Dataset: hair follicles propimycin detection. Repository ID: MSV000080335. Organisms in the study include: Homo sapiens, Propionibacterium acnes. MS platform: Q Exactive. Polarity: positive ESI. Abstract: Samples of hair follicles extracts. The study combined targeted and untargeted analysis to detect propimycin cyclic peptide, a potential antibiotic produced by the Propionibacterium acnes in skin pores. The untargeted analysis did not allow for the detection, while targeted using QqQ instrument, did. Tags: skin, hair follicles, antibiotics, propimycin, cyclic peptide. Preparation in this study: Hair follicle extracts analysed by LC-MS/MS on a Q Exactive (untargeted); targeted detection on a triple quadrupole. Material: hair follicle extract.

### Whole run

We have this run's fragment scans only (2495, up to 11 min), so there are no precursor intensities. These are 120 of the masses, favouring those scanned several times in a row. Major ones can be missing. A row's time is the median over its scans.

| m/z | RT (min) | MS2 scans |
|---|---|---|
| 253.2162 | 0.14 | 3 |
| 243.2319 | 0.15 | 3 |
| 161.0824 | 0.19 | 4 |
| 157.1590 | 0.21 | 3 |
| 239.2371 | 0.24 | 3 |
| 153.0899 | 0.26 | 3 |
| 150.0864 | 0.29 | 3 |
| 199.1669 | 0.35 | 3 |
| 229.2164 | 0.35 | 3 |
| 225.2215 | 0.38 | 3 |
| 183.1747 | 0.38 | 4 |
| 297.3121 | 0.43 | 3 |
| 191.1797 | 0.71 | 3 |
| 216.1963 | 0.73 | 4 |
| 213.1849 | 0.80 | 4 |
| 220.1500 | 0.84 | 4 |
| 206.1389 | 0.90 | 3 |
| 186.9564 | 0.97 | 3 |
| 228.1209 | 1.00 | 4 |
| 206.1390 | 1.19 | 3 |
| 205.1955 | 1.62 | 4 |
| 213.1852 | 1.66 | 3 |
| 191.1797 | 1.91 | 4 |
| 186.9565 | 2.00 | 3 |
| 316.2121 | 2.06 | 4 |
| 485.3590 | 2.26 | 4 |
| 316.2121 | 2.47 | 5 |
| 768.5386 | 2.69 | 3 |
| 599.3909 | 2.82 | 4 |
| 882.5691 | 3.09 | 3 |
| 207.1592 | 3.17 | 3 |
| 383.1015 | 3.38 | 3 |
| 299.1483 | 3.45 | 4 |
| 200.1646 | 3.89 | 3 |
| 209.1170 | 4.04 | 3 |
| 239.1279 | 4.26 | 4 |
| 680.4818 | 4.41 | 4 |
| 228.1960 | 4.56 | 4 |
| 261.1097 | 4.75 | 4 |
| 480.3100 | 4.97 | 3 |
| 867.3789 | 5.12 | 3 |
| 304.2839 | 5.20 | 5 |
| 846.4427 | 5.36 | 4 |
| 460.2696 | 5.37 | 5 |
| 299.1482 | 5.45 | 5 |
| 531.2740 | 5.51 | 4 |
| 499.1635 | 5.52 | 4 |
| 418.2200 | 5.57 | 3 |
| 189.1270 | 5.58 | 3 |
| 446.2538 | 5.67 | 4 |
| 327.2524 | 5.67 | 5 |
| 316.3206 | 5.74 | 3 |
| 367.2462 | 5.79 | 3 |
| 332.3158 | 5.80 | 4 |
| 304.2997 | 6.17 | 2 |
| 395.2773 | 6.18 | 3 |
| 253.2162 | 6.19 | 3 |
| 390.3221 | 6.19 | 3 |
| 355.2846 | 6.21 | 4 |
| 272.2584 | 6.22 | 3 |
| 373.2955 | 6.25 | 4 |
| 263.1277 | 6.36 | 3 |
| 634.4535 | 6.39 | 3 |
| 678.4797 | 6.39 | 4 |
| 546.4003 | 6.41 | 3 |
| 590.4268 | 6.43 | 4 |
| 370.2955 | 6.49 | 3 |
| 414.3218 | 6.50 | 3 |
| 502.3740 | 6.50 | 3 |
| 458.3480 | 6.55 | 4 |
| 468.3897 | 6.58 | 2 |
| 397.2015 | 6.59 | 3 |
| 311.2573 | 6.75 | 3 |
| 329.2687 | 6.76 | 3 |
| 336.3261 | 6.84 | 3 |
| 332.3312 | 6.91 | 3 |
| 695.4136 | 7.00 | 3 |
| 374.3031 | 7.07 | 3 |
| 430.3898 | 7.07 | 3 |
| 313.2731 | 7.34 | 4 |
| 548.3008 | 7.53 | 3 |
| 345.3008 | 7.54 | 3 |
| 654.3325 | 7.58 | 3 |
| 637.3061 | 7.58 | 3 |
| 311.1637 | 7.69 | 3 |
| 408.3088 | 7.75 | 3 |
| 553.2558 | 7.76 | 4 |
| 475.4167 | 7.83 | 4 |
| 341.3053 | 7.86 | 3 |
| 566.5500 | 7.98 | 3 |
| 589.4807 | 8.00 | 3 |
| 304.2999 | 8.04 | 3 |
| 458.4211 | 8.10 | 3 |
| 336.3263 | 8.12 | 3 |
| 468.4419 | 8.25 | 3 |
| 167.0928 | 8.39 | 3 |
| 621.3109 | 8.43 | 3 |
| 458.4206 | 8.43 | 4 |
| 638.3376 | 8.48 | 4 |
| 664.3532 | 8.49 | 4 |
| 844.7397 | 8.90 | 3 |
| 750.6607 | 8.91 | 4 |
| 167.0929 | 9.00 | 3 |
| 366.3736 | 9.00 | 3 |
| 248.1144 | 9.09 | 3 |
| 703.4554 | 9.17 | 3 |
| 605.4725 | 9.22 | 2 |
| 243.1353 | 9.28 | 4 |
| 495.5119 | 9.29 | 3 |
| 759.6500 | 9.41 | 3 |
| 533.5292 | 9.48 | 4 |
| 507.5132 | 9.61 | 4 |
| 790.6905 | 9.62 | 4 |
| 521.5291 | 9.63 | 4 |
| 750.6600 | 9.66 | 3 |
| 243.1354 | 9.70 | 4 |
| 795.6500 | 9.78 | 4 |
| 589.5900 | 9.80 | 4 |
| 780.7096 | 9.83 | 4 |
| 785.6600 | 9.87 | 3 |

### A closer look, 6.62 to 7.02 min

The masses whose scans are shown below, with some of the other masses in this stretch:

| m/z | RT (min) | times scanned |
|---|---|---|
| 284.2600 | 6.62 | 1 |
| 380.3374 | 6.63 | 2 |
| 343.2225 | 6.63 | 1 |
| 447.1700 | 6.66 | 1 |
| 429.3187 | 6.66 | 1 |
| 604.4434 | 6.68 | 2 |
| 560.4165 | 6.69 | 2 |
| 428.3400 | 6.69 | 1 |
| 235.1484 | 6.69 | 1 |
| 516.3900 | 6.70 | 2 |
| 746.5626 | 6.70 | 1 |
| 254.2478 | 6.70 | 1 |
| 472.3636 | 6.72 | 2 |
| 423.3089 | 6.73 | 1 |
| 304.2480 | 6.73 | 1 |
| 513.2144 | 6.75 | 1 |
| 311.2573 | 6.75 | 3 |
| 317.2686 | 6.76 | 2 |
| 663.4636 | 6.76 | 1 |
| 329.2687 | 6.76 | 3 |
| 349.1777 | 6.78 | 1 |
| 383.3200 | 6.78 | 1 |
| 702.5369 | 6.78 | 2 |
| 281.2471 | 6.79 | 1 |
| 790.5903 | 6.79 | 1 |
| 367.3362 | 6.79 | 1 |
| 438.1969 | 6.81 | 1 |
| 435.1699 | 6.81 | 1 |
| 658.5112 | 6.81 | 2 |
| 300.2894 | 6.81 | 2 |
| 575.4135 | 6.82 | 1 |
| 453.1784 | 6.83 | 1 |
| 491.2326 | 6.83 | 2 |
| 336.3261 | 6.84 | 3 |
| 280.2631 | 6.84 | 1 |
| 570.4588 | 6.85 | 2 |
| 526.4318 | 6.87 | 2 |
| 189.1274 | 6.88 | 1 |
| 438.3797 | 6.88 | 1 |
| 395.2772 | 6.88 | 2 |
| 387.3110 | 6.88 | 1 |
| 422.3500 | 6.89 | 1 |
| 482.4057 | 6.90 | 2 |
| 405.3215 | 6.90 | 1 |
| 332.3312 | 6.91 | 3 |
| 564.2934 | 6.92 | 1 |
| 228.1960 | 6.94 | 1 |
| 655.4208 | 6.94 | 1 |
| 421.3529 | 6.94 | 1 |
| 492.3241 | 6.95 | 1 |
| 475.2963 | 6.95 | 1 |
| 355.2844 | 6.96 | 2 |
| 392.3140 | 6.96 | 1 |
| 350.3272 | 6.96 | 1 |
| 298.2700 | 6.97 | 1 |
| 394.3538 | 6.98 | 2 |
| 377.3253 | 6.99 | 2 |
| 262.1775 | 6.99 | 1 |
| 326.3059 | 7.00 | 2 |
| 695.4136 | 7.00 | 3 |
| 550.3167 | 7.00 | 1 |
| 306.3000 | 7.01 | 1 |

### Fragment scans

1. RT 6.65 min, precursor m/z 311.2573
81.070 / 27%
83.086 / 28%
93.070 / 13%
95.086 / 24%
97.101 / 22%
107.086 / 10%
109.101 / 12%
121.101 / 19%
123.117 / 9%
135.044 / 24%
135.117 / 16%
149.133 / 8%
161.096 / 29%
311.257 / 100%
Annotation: Ion formula C19H35O3+; adduct and structure open.
Assigned peaks:
  81.070 = C6H9+
  83.086 = C6H11+
  93.070 = C7H9+
  95.086 = C7H11+
  97.101 = C7H13+
  107.086 = C8H11+
  109.101 = C8H13+
  149.133 = C11H17+
  161.096 = C11H13O+
  311.257 = C19H35O3+ (precursor)

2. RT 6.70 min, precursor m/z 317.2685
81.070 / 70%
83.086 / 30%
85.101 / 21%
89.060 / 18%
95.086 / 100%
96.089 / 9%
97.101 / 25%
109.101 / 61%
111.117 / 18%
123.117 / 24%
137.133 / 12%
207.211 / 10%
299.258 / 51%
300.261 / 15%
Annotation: Lipid MG 15:0 (C18H36O4, [M+H]+); chains and positions are not fixed.
Assigned peaks:
  81.070 = C6H9+
  83.086 = C6H11+
  85.101 = C6H13+
  95.086 = C7H11+
  97.101 = C7H13+
  109.101 = C8H13+
  111.117 = C8H15+
  137.133 = C10H17+
  207.211 = C15H27+
  299.258 = C18H35O3+ (loss of H2O)

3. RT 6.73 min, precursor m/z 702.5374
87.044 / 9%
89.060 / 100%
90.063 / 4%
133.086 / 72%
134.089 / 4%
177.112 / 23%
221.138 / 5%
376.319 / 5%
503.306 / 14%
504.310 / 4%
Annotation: Ion formula probably C35H76NO12+.
Assigned peaks:
  87.044 = C4H7O2+
  89.060 = C4H9O2+
  133.086 = C6H13O3+
  177.112 = C8H17O4+
  221.138 = C10H21O5+
  503.306 = C22H47O12+
Chance of each structure for C35H72O12 [M+NH4]+:
  CCCCCCCCCCCCCOCCOCCOCCOCCOCCOCCOCCOCCOCCOCCOCCO, p=0.41
  something else, p=0.59

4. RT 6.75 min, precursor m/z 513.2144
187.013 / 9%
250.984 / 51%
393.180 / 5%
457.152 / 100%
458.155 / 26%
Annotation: Likely formula C23H40O7P2 ([M+Na]+, ion C23H40NaO7P2+). Another ion of the same compound would help confirm this.
Assigned peaks:
  187.013 = C5H9NaO4P+
  250.984 = C5H10NaO6P2+
  457.152 = C19H32NaO7P2+ (loss of C4H8)

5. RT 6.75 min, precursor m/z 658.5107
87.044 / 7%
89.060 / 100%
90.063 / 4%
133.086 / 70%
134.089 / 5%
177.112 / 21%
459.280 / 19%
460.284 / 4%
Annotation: Likely formula C33H68O11 ([M+NH4]+, ion C33H72NO11+).
Assigned peaks:
  87.044 = C4H7O2+
  89.060 = C4H9O2+
  133.086 = C6H13O3+
  177.112 = C8H17O4+
  459.280 = C20H43O11+
Chance of each structure for C33H68O11 [M+NH4]+:
  C13-Alcohol-10-ethoxylate, CCCCCCCCCCCCCOCCOCCOCCOCCOCCOCCOCCOCCOCCOCCO, p=0.23
  CCCCCCCCCCCC(C)OCCOCCOCCOCCOCCOCCOCCOCCOCCOCCO, p=0.20
  CC(C)CCCCCCCCCCOCCOCCOCCOCCOCCOCCOCCOCCOCCOCCO, p=0.05
  something else, p=0.52

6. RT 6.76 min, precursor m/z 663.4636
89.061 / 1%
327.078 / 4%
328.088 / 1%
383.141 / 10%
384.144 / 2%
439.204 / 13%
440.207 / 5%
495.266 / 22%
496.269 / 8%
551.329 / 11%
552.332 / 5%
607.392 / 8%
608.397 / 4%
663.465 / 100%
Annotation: Ion formula C33H68NaO11+; adduct and structure open. Another ion of the same compound would help confirm this.

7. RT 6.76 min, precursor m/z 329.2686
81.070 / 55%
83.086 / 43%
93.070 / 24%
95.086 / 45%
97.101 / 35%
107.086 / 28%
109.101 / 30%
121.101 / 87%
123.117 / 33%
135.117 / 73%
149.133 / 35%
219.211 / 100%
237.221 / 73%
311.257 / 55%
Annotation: Likely formula C19H36O4 ([M+H]+, ion C19H37O4+).
Assigned peaks:
  81.070 = C6H9+
  83.086 = C6H11+
  93.070 = C7H9+
  95.086 = C7H11+
  97.101 = C7H13+
  107.086 = C8H11+
  109.101 = C8H13+
  149.133 = C11H17+
  219.211 = C16H27+
  237.221 = C16H29O+ (loss of C3H8O3)
  311.257 = C19H35O3+ (loss of H2O)

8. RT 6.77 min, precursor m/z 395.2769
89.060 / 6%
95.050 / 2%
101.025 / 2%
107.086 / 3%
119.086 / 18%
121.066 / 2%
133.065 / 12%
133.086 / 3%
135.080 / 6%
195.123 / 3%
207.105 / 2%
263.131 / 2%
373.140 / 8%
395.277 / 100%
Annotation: Low-mass fragments fit 119.086 C9H11+, 107.086 C8H11+, 95.050 C6H7O+, 89.060 C4H9O2+. Often a marker: 89.060 (polyethylene glycol unit); isomers are possible.

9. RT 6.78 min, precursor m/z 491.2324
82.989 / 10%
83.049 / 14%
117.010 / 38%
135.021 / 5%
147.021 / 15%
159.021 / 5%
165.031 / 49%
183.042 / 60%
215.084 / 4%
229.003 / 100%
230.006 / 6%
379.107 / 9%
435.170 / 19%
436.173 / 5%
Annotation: Appears at about the same time as scan 4, and the two masses fit one molecule, C23H40O7P2, as [M+Na]+ there and [M+H]+ here. So this ion is probably C23H41O7P2+.
Assigned peaks:
  82.989 = H4O3P+
  83.049 = C5H7O+
  135.021 = C4H8O3P+
  147.021 = C5H8O3P+
  159.021 = C6H8O3P+
  165.031 = C5H10O4P+
  215.084 = C10H16O3P+
  229.003 = C5H11O6P2+
  379.107 = C15H25O7P2+
  435.170 = C19H33O7P2+ (loss of C4H8)

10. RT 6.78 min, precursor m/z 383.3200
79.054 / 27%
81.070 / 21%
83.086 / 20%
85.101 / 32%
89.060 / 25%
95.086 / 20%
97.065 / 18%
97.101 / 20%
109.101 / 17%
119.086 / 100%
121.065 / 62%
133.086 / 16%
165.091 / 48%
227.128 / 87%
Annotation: Low-mass fragments fit 119.086 C9H11+, 109.101 C8H13+, 97.101 C7H13+, 97.065 C6H9O+, 95.086 C7H11+, 89.060 C4H9O2+, 85.101 C6H13+, 83.086 C6H11+, 81.070 C6H9+, 79.054 C6H7+. Often a marker: 89.060 (polyethylene glycol unit); isomers are possible.

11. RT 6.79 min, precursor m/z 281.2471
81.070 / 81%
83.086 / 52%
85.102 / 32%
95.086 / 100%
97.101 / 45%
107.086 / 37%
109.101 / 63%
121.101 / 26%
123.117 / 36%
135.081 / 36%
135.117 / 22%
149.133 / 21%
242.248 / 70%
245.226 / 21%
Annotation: Ion formula C18H33O2+; adduct and structure open.
Assigned peaks:
  81.070 = C6H9+
  83.086 = C6H11+
  85.102 = C6H13+
  95.086 = C7H11+
  97.101 = C7H13+
  107.086 = C8H11+
  109.101 = C8H13+
  135.081 = C9H11O+
  149.133 = C11H17+
  245.226 = C18H29+ (loss of 2 H2O)

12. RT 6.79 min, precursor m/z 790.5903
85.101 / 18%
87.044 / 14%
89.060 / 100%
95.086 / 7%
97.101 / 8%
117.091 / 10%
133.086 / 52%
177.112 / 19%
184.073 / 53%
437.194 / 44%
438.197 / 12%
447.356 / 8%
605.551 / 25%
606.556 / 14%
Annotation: Low-mass fragments fit 117.091 C6H13O2+, 97.101 C7H13+, 95.086 C7H11+, 89.060 C4H9O2+, 87.044 C4H7O2+, 85.101 C6H13+. Often a marker: 89.060 (polyethylene glycol unit); isomers are possible.

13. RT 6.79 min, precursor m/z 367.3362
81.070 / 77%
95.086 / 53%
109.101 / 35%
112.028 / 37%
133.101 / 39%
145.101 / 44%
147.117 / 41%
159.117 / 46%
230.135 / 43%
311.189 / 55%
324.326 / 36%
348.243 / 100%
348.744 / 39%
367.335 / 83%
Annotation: Ion formula probably C27H43+.
Assigned peaks:
  81.070 = C6H9+
  95.086 = C7H11+
  109.101 = C8H13+
  133.101 = C10H13+
  145.101 = C11H13+
  147.117 = C11H15+
  159.117 = C12H15+
  367.335 = C27H43+ (precursor)
Chance of each structure for C27H46O2 [M+H-2H2O]+:
  cholest-5-ene-3beta,24-diol, CC(C)C(O)CCC(C)C1CCC2C3CC=C4CC(O)CCC4(C)C3CCC12C, p=0.15
  25-Hydroxycholesterol, CC(CCCC(C)(C)O)C1CCC2C3CC=C4CC(O)CCC4(C)C3CCC12C, p=0.10
  22R-hydroxycholesterol (LMST01010086), CC(C)CCC(O)C(C)C1CCC2C3CC=C4CC(O)CCC4(C)C3CCC12C, p=0.08
  4beta-hydroxy-cholesterol (LMST01010014), CC(C)CCCC(C)C1CCC2C3CC=C4C(O)C(O)CCC4(C)C3CCC12C, p=0.06
  something else, p=0.61

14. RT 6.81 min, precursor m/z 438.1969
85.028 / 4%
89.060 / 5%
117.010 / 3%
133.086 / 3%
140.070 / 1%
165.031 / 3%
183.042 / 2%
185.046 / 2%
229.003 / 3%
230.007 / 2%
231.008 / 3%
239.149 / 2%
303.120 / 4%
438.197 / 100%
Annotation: Low-mass fragments fit 133.086 C6H13O3+, 89.060 C4H9O2+, 85.028 C4H5O2+. Often a marker: 133.086 (polyethylene glycol unit), 89.060 (polyethylene glycol unit); isomers are possible.

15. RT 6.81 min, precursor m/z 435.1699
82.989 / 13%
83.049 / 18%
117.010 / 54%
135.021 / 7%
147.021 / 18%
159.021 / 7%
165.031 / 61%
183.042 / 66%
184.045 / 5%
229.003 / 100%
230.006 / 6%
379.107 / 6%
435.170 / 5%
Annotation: Likely formula C19H32O7P2 ([M+H]+, ion C19H33O7P2+). Likely class: Benzene and substituted derivatives.
Assigned peaks:
  82.989 = H4O3P+
  83.049 = C5H7O+
  135.021 = C4H8O3P+
  147.021 = C5H8O3P+
  159.021 = C6H8O3P+
  165.031 = C5H10O4P+
  229.003 = C5H11O6P2+
  379.107 = C15H25O7P2+ (loss of C4H8)
  435.170 = C19H33O7P2+ (precursor)
Chance of each structure for C19H32O7P2 [M+H]+:
  CC(C)(C)c1ccc(OP2OCC(CO)(COP(O)O)CO2)c(C(C)(C)C)c1 (in silico), p=0.20
  something else, p=0.80

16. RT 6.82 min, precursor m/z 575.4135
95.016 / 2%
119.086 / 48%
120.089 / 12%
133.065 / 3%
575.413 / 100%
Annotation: Likely formula C29H60O9 ([M+Na]+, ion C29H60NaO9+). Another ion of the same compound would help confirm this.
Assigned peaks:
  119.086 = C9H11+
  133.065 = C9H9O+
  575.413 = C29H60NaO9+ (precursor)

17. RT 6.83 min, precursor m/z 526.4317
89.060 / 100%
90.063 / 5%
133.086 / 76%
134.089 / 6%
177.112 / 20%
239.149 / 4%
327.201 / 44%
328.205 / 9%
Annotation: Likely formula C27H56O8 ([M+NH4]+, ion C27H60NO8+). Likely class: Organooxygen compounds.
Assigned peaks:
  239.149 = C10H23O6+
  327.201 = C14H31O8+
Chance of each structure for C27H56O8 [M+NH4]+:
  CCCCCCCCCCCCCOCCOCCOCCOCCOCCOCCOCCO, p=0.19
  CCCCCCCCCCCC(C)OCCOCCOCCOCCOCCOCCOCCO (in silico), p=0.10
  something else, p=0.71

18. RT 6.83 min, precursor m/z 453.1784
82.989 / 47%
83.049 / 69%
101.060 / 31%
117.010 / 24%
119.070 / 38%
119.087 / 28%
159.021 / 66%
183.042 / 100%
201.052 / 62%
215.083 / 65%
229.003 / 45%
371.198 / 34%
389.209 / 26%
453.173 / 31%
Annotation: Ion formula probably C19H35O8P2+. Another ion of the same compound would help confirm this.
Assigned peaks:
  82.989 = H4O3P+
  83.049 = C5H7O+
  101.060 = C5H9O2+
  119.070 = C5H11O3+
  159.021 = C6H8O3P+
  183.042 = C5H12O5P+
  215.083 = C10H16O3P+
  229.003 = C5H11O6P2+
  371.198 = C19H32O5P+ (loss of H3O3P)

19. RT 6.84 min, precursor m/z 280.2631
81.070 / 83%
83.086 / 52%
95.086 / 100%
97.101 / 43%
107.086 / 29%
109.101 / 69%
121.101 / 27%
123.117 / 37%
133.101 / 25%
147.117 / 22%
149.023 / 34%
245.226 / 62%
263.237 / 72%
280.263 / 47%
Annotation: Likely the lipid FA 18:2 amide (C18H33NO, [M+H]+).
Assigned peaks:
  81.070 = C6H9+
  83.086 = C6H11+
  95.086 = C7H11+
  97.101 = C7H13+
  107.086 = C8H11+
  109.101 = C8H13+
  133.101 = C10H13+
  147.117 = C11H15+
  245.226 = C18H29+ (loss of H2O + NH3)
  263.237 = C18H31O+ (loss of NH3)
  280.263 = C18H34NO+ (precursor)

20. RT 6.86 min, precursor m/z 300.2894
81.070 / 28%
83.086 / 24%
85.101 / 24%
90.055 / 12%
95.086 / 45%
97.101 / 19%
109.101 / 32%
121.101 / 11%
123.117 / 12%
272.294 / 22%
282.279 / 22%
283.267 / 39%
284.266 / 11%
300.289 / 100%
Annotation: Ion formula C18H38NO2+; adduct and structure open.
Assigned peaks:
  81.070 = C6H9+
  83.086 = C6H11+
  85.101 = C6H13+
  90.055 = C3H8NO2+
  95.086 = C7H11+
  97.101 = C7H13+
  109.101 = C8H13+
  272.294 = C17H38NO+ (loss of CO)
  282.279 = C18H36NO+ (loss of H2O)
  300.289 = C18H38NO2+ (precursor)

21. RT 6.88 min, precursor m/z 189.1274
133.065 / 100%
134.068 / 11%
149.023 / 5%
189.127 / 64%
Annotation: Ion formula C13H17O+; adduct and structure open.
Assigned peaks:
  133.065 = C9H9O+ (loss of C4H8)
  189.127 = C13H17O+ (precursor)

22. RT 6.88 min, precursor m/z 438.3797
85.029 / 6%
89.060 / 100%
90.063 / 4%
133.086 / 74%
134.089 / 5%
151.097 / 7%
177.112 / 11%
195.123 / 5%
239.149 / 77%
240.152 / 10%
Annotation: Likely formula C23H48O6 ([M+NH4]+, ion C23H52NO6+). Likely class: Organooxygen compounds.
Assigned peaks:
  85.029 = C4H5O2+
  151.097 = C6H15O4+
  195.123 = C8H19O5+
  239.149 = C10H23O6+
Chance of each structure for C23H48O6 [M+NH4]+:
  2-[2-[2-[2-(2-tridecoxyethoxy)ethoxy]ethoxy]ethoxy]ethanol, CCCCCCCCCCCCCOCCOCCOCCOCCOCCO, p=0.13
  CCCCCCCCCCCC(C)OCCOCCOCCOCCOCCO (in silico), p=0.08
  CCCCCCCC(CCCCC)OCCOCCOCCOCCOCCO, p=0.03
  something else, p=0.76

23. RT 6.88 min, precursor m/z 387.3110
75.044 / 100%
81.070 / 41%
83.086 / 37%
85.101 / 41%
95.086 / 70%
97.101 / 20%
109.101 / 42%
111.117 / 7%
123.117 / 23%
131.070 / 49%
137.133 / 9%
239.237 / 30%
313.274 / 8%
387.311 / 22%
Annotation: Likely formula C22H42O5 ([M+H]+, ion C22H43O5+).
Assigned peaks:
  75.044 = C3H7O2+
  81.070 = C6H9+
  83.086 = C6H11+
  85.101 = C6H13+
  95.086 = C7H11+
  97.101 = C7H13+
  109.101 = C8H13+
  111.117 = C8H15+
  131.070 = C6H11O3+
  137.133 = C10H17+
  239.237 = C16H31O+
  313.274 = C19H37O3+ (loss of C3H6O2)
  387.311 = C22H43O5+ (precursor)
Chance of each structure for C22H44O6 [M+H-H2O]+:
  [3-(2,3-dihydroxypropoxy)-2-hydroxypropyl] hexadecanoate, CCCCCCCCCCCCCCCC(=O)OCC(O)COCC(O)CO, p=0.05
  something else, p=0.95

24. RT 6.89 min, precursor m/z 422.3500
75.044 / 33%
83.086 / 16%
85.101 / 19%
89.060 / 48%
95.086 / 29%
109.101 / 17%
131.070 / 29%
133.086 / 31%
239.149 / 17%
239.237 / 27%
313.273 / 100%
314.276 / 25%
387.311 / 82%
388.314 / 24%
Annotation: Ion formula probably C22H48NO6+. A better scan would help confirm this.
Assigned peaks:
  75.044 = C3H7O2+
  83.086 = C6H11+
  85.101 = C6H13+
  95.086 = C7H11+
  109.101 = C8H13+
  131.070 = C6H11O3+
  239.149 = C10H23O6+
  313.273 = C19H37O3+
  387.311 = C22H43O5+ (loss of H2O + NH3)
Chance of each structure for C22H44O6 [M+NH4]+:
  [3-(2,3-dihydroxypropoxy)-2-hydroxypropyl] hexadecanoate, CCCCCCCCCCCCCCCC(=O)OCC(O)COCC(O)CO, p=0.28
  CC(C)CCCCCCCCCCCCC(=O)OCC(O)COCC(O)CO, p=0.03
  [2-(2,3-dihydroxypropoxy)-3-hydroxypropyl] hexadecanoate, CCCCCCCCCCCCCCCC(=O)OCC(CO)OCC(O)CO, p=0.03
  something else, p=0.66

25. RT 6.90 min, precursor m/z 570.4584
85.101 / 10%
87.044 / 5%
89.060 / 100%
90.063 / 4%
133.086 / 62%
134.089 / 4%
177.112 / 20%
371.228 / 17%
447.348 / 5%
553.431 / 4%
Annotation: Comes out with scan 16, and together they fit one molecule, C29H60O9, as [M+Na]+ there and [M+NH4]+ here. The ion is then C29H64NO9+.
Assigned peaks:
  85.101 = C6H13+
  87.044 = C4H7O2+
  89.060 = C4H9O2+
  133.086 = C6H13O3+
  177.112 = C8H17O4+
  371.228 = C16H35O9+
  553.431 = C29H61O9+ (loss of NH3)

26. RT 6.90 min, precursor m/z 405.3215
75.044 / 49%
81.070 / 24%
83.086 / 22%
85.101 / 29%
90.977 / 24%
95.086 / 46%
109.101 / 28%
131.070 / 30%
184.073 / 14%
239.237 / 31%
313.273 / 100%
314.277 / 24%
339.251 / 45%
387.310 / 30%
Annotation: [M+H]+ of C22H44O6; a weak lead is [3-(2,3-dihydroxypropoxy)-2-hydroxypropyl] hexadecanoate, CCCCCCCCCCCCCCCC(=O)OCC(O)COCC(O)CO or something close to it.
Assigned peaks:
  75.044 = C3H7O2+
  81.070 = C6H9+
  83.086 = C6H11+
  85.101 = C6H13+
  95.086 = C7H11+
  109.101 = C8H13+
  131.070 = C6H11O3+
  239.237 = C16H31O+
  313.273 = C19H37O3+ (loss of C3H8O3)
  387.310 = C22H43O5+ (loss of H2O)
Chance of each structure for C22H44O6 [M+H]+:
  [3-(2,3-dihydroxypropoxy)-2-hydroxypropyl] hexadecanoate, CCCCCCCCCCCCCCCC(=O)OCC(O)COCC(O)CO, p=0.29
  CCCCCCCCCCCCCCCC(=O)OC(CO)COCC(O)CO (in silico), p=0.03
  something else, p=0.68

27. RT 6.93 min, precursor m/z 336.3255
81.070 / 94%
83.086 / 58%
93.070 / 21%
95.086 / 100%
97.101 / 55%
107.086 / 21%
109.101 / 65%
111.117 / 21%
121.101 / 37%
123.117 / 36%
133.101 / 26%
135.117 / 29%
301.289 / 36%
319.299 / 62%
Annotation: Likely formula C22H41NO ([M+H]+, ion C22H42NO+).
Assigned peaks:
  81.070 = C6H9+
  83.086 = C6H11+
  93.070 = C7H9+
  95.086 = C7H11+
  97.101 = C7H13+
  107.086 = C8H11+
  109.101 = C8H13+
  111.117 = C8H15+
  133.101 = C10H13+
  301.289 = C22H37+ (loss of H2O + NH3)
  319.299 = C22H39O+ (loss of NH3)

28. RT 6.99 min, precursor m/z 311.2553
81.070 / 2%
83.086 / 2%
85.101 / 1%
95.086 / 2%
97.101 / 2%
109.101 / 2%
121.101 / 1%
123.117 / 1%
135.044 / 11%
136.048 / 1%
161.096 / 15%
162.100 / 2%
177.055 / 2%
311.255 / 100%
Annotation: This mass peaks at the same time as that of scan 7, and together they fit one molecule, C19H36O4, as [M+H]+ there and [M+H-H2O]+ here. Going by this scan only: Ion formula C17H36NaO3+; adduct and structure open. Another ion of the same compound would help confirm this.

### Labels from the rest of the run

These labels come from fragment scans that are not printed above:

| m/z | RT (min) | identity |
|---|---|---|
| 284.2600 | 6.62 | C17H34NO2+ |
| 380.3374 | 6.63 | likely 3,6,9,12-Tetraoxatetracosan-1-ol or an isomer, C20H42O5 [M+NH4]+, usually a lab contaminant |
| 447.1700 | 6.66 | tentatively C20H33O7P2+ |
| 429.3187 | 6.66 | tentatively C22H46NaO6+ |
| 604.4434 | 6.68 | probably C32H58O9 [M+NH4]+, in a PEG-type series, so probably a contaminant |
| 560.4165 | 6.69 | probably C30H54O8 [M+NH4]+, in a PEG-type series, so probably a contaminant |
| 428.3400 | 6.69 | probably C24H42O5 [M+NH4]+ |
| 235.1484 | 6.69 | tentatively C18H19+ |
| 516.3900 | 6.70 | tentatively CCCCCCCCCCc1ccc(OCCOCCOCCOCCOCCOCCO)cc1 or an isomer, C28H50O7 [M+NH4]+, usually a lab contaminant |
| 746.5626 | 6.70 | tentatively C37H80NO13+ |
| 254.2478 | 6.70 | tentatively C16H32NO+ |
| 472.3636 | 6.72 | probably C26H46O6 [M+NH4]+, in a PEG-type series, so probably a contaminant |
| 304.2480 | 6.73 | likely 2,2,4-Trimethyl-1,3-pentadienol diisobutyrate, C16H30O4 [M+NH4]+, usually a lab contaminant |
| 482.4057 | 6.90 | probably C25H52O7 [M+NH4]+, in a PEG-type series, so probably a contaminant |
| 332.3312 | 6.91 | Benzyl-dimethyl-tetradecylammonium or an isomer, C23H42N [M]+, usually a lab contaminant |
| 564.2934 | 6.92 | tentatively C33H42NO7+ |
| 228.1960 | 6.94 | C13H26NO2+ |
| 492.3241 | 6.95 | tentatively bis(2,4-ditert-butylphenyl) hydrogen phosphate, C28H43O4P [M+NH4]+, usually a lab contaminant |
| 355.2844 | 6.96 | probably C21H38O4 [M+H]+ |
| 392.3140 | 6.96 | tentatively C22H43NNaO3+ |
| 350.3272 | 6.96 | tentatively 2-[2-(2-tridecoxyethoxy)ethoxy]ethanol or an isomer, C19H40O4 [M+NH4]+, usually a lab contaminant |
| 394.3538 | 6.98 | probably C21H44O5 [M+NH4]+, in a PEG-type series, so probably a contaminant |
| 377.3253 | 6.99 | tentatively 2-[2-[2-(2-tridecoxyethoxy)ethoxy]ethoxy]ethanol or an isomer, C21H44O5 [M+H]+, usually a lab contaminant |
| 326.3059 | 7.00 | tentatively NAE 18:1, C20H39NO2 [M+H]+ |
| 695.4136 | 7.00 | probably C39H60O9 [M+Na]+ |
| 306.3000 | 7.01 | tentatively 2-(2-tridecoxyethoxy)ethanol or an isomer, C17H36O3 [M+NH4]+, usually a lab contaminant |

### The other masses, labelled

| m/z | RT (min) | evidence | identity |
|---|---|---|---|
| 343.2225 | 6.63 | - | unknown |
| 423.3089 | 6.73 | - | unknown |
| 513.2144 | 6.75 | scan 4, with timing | probably [M+Na]+ of the molecule that gives 491.2326 (C23H40O7P2) |
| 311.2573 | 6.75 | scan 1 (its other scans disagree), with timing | probably [M+H-H2O]+ of the molecule that gives 329.2687 (C19H36O4) |
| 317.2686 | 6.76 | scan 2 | MG 15:0, C18H36O4 [M+H]+ |
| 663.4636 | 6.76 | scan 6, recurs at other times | probably C33H68NaO11+ (perhaps background, or a peak's tail) |
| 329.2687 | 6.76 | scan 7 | probably C19H36O4 [M+H]+ |
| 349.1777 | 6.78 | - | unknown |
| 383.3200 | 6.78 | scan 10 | unknown |
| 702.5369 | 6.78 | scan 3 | tentatively C35H76NO12+ |
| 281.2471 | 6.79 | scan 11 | C18H33O2+ |
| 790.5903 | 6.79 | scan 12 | unknown |
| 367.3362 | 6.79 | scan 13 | tentatively C27H43+ |
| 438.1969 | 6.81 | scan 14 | unknown |
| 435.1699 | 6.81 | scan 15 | probably C19H32O7P2 [M+H]+ |
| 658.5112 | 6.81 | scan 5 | probably C33H68O11 [M+NH4]+ |
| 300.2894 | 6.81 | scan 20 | C18H38NO2+ |
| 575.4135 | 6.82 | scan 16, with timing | probably [M+Na]+ of the molecule that gives 570.4588 (C29H60O9), in a PEG-type series, so probably a contaminant |
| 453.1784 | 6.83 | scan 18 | tentatively C19H35O8P2+ |
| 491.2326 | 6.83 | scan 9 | probably C23H40O7P2 [M+H]+ |
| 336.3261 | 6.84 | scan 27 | probably C22H41NO [M+H]+ |
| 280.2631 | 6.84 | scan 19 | likely FA 18:2 amide, C18H33NO [M+H]+ |
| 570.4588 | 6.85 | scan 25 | probably C29H60O9 [M+NH4]+, in a PEG-type series, so probably a contaminant |
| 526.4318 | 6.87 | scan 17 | probably C27H56O8 [M+NH4]+, in a PEG-type series, so probably a contaminant |
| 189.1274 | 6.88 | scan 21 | C13H17O+ |
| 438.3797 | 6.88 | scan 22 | probably C23H48O6 [M+NH4]+, in a PEG-type series, so probably a contaminant |
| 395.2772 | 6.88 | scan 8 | unknown |
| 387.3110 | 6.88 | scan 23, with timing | probably [M+H-H2O]+ of the molecule that gives 405.3215 (C22H44O6), usually a lab contaminant |
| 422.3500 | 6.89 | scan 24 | tentatively C22H48NO6+ |
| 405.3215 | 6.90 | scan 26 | tentatively [3-(2,3-dihydroxypropoxy)-2-hydroxypropyl] hexadecanoate or an isomer, C22H44O6 [M+H]+, usually a lab contaminant |
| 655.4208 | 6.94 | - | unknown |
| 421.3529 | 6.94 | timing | probably [M+H]+ of the molecule that gives 438.3797 (C23H48O6), in a PEG-type series, so probably a contaminant |
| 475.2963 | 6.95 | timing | probably [M+H]+ of the molecule that gives 492.3241 (C28H43O4P), usually a lab contaminant |
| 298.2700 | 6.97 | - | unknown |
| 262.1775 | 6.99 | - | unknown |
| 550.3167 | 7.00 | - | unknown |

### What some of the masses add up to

- At 6.76 min, 2 masses probably come from one molecule, C19H36O4: 329.2687 [M+H]+ and 311.2573 [M+H-H2O]+.
- At 6.83 min, 2 masses probably come from one molecule, C23H40O7P2: 491.2326 [M+H]+ and 513.2144 [M+Na]+.
- At 6.85 min, 2 masses probably come from one molecule, C29H60O9, in a PEG-type series, so probably a contaminant: 570.4588 [M+NH4]+ and 575.4135 [M+Na]+.
- At 6.88 min, 2 masses probably come from one molecule, C23H48O6, in a PEG-type series, so probably a contaminant: 438.3797 [M+NH4]+ and 421.3529 [M+H]+.
- At 6.90 min, 2 masses probably come from one molecule, tentatively [3-(2,3-dihydroxypropoxy)-2-hydroxypropyl] hexadecanoate or an isomer (C22H44O6), usually a lab contaminant: 405.3215 [M+H]+ and 387.3110 [M+H-H2O]+.
- At 6.95 min, 2 masses probably come from one molecule, tentatively bis(2,4-ditert-butylphenyl) hydrogen phosphate (C28H43O4P), usually a lab contaminant: 492.3241 [M+NH4]+ and 475.2963 [M+H]+.